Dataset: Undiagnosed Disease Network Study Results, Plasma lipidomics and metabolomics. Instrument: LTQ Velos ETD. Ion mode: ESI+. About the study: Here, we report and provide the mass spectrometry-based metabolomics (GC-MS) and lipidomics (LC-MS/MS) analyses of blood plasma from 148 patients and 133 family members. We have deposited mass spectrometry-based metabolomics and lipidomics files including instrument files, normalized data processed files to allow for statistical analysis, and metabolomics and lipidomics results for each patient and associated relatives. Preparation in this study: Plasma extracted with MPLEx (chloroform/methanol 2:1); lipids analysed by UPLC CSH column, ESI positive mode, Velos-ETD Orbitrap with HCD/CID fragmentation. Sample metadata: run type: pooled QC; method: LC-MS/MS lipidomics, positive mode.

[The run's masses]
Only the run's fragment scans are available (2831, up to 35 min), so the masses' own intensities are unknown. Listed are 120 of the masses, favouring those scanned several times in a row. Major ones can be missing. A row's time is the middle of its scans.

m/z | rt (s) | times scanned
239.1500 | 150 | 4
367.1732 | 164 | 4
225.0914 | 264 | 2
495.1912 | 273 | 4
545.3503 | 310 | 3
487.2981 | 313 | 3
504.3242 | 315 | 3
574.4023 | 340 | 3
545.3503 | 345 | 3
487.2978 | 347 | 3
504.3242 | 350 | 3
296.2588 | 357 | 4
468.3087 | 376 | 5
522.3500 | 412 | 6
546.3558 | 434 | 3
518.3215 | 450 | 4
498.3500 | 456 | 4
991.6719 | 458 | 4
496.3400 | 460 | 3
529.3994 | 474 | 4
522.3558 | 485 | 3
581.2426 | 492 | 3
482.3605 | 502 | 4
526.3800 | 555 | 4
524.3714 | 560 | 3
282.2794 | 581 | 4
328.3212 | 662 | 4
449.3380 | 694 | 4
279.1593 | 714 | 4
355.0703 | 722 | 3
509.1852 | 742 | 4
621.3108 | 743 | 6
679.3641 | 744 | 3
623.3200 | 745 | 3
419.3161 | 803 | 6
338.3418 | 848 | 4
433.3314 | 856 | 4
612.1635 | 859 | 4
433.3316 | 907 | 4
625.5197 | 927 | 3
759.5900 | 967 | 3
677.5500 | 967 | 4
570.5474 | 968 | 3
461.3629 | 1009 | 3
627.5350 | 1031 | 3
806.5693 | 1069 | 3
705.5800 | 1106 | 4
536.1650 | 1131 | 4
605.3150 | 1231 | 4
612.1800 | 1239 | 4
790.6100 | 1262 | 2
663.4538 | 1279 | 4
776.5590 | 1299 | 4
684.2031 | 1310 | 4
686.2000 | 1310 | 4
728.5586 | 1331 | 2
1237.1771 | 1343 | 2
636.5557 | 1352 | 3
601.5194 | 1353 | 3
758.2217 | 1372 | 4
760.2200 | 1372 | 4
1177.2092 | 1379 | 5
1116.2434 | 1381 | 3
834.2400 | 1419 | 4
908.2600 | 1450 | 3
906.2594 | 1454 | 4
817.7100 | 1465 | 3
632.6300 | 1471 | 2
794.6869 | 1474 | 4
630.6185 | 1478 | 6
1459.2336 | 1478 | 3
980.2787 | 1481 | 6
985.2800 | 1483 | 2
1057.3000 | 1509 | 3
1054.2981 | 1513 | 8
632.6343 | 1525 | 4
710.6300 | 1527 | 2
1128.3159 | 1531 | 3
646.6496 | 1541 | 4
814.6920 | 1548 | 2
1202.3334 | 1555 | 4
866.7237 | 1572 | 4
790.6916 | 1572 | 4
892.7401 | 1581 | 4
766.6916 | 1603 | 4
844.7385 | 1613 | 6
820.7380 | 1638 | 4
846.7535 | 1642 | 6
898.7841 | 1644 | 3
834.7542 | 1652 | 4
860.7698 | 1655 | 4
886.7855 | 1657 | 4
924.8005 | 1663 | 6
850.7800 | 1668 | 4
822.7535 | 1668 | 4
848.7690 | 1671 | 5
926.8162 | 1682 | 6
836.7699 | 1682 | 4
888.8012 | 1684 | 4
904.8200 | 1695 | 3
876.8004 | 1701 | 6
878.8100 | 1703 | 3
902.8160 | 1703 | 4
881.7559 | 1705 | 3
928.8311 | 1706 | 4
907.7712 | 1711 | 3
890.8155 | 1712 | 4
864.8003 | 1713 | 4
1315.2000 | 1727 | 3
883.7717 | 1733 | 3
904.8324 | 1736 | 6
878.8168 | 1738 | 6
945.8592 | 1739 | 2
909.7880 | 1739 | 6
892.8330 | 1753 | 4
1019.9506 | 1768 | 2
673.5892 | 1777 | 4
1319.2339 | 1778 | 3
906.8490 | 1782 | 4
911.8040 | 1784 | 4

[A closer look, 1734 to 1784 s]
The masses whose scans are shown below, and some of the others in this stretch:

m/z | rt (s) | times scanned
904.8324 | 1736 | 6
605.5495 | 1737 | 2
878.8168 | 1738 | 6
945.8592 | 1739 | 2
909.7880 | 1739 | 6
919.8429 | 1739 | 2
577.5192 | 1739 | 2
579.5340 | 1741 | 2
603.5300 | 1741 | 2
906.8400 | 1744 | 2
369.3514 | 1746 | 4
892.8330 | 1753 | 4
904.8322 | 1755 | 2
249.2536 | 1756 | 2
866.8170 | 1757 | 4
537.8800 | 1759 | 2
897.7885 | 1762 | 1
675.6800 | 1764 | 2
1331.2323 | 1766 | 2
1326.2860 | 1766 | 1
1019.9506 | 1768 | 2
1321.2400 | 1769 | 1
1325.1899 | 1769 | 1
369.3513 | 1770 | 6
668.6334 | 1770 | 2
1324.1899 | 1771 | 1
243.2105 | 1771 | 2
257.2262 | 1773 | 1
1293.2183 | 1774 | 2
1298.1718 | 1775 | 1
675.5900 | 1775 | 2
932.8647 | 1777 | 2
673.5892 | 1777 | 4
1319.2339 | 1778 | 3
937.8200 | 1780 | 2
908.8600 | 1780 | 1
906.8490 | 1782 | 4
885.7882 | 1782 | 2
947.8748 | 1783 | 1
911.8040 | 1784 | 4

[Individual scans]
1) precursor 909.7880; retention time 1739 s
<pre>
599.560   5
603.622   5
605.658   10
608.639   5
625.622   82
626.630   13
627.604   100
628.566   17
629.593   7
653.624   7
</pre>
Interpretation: Likely formula C57H106O6 ([M+Na]+, ion C57H106NaO6+). A better scan would help confirm this.
Peak formulas, by exact mass: 627.604 C41H80NaO2+; 605.658 C42H85O+; 599.560 C37H75O5+

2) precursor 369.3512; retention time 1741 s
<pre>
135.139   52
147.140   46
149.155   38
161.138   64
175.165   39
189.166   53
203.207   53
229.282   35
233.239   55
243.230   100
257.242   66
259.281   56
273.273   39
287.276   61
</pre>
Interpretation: Best ion formula, uncertain: C27H45+. A better scan would help confirm this. Much of the strong signal is not assigned to this ion.

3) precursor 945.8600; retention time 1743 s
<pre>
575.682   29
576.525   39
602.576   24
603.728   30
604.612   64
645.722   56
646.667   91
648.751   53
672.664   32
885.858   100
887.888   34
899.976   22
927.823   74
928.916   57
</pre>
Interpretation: Best ion formula, uncertain: C59H113N2O6+. This ion alone may not settle the call.

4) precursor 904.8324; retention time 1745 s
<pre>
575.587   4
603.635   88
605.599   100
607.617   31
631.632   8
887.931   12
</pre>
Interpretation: Comes out with scan 1, and together they fit one molecule, C57H106O6, as [M+Na]+ there and [M+NH4]+ here. So this ion is probably C57H110NO6+.

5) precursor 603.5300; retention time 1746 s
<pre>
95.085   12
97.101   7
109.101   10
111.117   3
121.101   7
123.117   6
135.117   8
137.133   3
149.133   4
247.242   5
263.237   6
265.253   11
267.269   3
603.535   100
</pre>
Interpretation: Small ions: 149.133 C11H17+, 137.133 C10H17+, 135.117 C10H15+, 123.117 C9H15+, 121.101 C9H13+, 111.117 C8H15+, 109.101 C8H13+, 97.101 C7H13+, 95.085 C7H11+. Formula: undetermined. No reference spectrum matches.

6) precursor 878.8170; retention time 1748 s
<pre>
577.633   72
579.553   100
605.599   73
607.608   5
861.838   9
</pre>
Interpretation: Best ion formula, uncertain: C55H108NO6+.

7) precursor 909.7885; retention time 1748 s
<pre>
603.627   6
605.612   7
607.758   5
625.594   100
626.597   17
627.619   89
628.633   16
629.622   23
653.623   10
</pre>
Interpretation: Best ion formula, uncertain: C57H106NaO6+.

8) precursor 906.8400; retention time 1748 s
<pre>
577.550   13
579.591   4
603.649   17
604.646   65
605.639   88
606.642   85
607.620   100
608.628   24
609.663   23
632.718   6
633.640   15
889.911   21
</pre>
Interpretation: Best ion formula, uncertain: C57H110NO6+. What was isolated is the M+2 isotope of that ion.

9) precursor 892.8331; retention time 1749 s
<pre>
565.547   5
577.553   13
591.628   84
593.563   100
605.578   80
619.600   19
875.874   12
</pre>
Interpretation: Best ion formula, uncertain: C56H110NO6+. A better scan would help confirm this.

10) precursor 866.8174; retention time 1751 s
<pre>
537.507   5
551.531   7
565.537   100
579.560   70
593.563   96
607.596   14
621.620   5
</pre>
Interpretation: Best ion formula, uncertain: C54H108NO6+. A better scan would help confirm this.

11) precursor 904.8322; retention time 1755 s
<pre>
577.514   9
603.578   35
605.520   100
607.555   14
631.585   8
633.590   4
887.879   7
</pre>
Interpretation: Best ion formula, uncertain: C57H110NO6+. Much of the strong signal is not assigned to this ion.

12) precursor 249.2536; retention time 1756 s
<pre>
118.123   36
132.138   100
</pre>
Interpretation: Small ions: 132.138 C7H18NO+, 118.123 C6H16NO+. Formula: undetermined. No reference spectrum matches.

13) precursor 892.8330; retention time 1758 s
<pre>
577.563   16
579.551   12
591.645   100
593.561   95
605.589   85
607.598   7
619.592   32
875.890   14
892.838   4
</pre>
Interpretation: Best ion formula, uncertain: C56H110NO6+.
Peak formulas, by exact mass: 892.838 precursor; 605.589 C40H77O3+; 591.645 C41H83O+

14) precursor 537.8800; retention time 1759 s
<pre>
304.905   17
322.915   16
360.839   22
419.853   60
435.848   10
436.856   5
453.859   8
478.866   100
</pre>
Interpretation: Likely inorganic or metal-containing ion.

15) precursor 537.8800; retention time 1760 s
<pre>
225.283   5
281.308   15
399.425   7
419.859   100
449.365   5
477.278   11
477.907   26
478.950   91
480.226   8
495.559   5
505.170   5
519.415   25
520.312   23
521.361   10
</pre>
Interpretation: Likely inorganic or metal-containing ion. A better scan would help confirm this.

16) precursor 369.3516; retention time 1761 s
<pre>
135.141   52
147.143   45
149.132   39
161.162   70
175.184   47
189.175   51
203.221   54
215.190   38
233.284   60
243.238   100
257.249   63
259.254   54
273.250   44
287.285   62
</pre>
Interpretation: Best ion formula, uncertain: C27H45+. A better scan would help confirm this. Much of the strong signal is not assigned to this ion.

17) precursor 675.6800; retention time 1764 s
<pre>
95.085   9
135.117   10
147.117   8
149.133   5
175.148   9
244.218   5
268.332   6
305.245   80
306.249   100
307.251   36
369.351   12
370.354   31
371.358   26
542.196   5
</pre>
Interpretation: Small ions: 147.117 C11H15+, 135.117 C10H15+, 95.085 C7H11+. Formula: undetermined. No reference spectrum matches.

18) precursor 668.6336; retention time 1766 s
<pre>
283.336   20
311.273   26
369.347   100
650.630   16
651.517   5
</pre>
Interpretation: Composition C45H82NO2+; not identified further.

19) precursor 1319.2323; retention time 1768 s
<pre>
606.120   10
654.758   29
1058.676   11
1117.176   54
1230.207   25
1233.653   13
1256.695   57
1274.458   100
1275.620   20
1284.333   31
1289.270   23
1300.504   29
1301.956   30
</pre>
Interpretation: Composition C90H160NO4+; not identified further. This ion alone may not settle the call.

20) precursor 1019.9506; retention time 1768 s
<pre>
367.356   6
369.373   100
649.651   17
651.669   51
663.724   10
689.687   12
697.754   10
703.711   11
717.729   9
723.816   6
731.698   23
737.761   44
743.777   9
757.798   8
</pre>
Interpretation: Best ion formula, uncertain: C72H123O2+. A better scan would help confirm this.

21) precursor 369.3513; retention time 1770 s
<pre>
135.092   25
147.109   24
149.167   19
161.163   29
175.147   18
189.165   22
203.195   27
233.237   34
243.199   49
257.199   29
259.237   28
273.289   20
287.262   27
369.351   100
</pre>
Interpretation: Best ion formula, uncertain: C27H45+. A better scan would help confirm this. Much of the strong signal is not assigned to this ion.

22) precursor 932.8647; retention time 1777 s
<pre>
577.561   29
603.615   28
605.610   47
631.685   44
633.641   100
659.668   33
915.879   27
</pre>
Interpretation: Best ion formula, uncertain: C59H114NO6+. A better scan would help confirm this.
Peak formulas, by exact mass: 659.668 C45H87O2+

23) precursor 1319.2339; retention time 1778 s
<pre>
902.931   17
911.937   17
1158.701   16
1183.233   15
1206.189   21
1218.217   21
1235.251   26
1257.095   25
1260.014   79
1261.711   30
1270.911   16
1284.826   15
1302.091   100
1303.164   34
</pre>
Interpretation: Composition C90H160NO4+; not identified further. This ion alone may not settle the call.

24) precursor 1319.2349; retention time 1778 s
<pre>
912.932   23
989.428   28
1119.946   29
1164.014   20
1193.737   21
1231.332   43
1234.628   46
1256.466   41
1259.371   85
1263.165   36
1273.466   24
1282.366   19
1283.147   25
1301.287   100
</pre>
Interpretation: Best ion formula, uncertain: C90H160NO4+. This ion alone may not settle the call.

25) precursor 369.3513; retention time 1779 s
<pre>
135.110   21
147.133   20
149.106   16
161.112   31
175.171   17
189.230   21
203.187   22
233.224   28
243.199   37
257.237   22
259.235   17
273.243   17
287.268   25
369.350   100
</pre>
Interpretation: Best ion formula, uncertain: C27H45+. A better scan would help confirm this. Much of the strong signal is not assigned to this ion.

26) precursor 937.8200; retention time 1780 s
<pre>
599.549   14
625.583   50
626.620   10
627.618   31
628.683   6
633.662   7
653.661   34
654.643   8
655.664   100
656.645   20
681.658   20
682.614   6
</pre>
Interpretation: Composition C59H110NaO6+; not identified further. A better scan would help confirm this.

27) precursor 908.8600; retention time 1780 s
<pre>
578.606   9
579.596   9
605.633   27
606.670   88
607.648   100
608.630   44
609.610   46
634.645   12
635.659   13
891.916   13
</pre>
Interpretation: Best ion formula, uncertain: C57H112NO6+. What was isolated is the M+2 isotope of that ion.

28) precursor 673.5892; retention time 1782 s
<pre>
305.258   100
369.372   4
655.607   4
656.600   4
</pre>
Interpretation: Composition C45H78NaO2+; not identified further. A better scan would help confirm this.

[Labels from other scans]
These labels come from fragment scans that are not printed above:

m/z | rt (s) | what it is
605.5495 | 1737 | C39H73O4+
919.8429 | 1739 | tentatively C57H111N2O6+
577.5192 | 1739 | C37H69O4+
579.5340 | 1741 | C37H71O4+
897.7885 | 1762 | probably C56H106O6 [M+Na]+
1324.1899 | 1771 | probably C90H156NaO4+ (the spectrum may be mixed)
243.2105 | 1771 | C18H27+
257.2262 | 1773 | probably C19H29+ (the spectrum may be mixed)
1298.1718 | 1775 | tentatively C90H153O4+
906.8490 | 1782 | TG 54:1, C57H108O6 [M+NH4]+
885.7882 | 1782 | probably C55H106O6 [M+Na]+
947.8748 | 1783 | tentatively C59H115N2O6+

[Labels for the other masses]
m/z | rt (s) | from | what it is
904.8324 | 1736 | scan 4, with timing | probably [M+NH4]+ of the molecule that gives 909.7880 (C57H106O6)
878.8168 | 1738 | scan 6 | tentatively C55H108NO6+
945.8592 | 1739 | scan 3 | tentatively C59H113N2O6+
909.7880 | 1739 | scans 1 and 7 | probably C57H106O6 [M+Na]+
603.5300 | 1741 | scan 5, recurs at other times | unknown (perhaps background, or a peak's tail)
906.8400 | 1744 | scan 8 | perhaps an isotope peak of C57H110NO6+
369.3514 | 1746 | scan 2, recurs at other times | tentatively C27H45+ (the spectrum may be mixed) (perhaps background, or a peak's tail)
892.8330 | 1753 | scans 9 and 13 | tentatively C56H110NO6+
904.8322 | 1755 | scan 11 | tentatively C57H110NO6+ (the spectrum may be mixed)
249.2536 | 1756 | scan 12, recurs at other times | unknown (perhaps background, or a peak's tail)
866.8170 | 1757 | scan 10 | tentatively C54H108NO6+
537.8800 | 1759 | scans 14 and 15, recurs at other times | probably an inorganic or metal-containing ion (perhaps background, or a peak's tail)
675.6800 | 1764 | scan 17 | unknown
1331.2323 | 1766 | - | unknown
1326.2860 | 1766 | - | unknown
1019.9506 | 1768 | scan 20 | tentatively C72H123O2+
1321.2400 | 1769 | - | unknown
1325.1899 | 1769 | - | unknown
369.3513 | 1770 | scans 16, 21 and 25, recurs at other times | tentatively C27H45+ (the spectrum may be mixed) (perhaps background, or a peak's tail)
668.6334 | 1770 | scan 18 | probably C45H82NO2+
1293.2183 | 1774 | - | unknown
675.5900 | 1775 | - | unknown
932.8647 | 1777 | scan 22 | tentatively C59H114NO6+
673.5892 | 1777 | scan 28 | probably C45H78NaO2+
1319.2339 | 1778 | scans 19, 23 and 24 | probably C90H160NO4+
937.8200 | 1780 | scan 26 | probably C59H110NaO6+
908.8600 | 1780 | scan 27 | perhaps an isotope peak of C57H112NO6+
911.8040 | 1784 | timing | probably [M+Na]+ of the molecule that gives 906.8490 (TG 54:1)

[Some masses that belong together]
- At 1739 s, 2 masses probably come from one molecule, C57H106O6: 909.7880 [M+Na]+ and 904.8324 [M+NH4]+.
- At 1782 s, 2 masses probably come from one molecule, TG 54:1 (C57H108O6): 906.8490 [M+NH4]+ and 911.8040 [M+Na]+.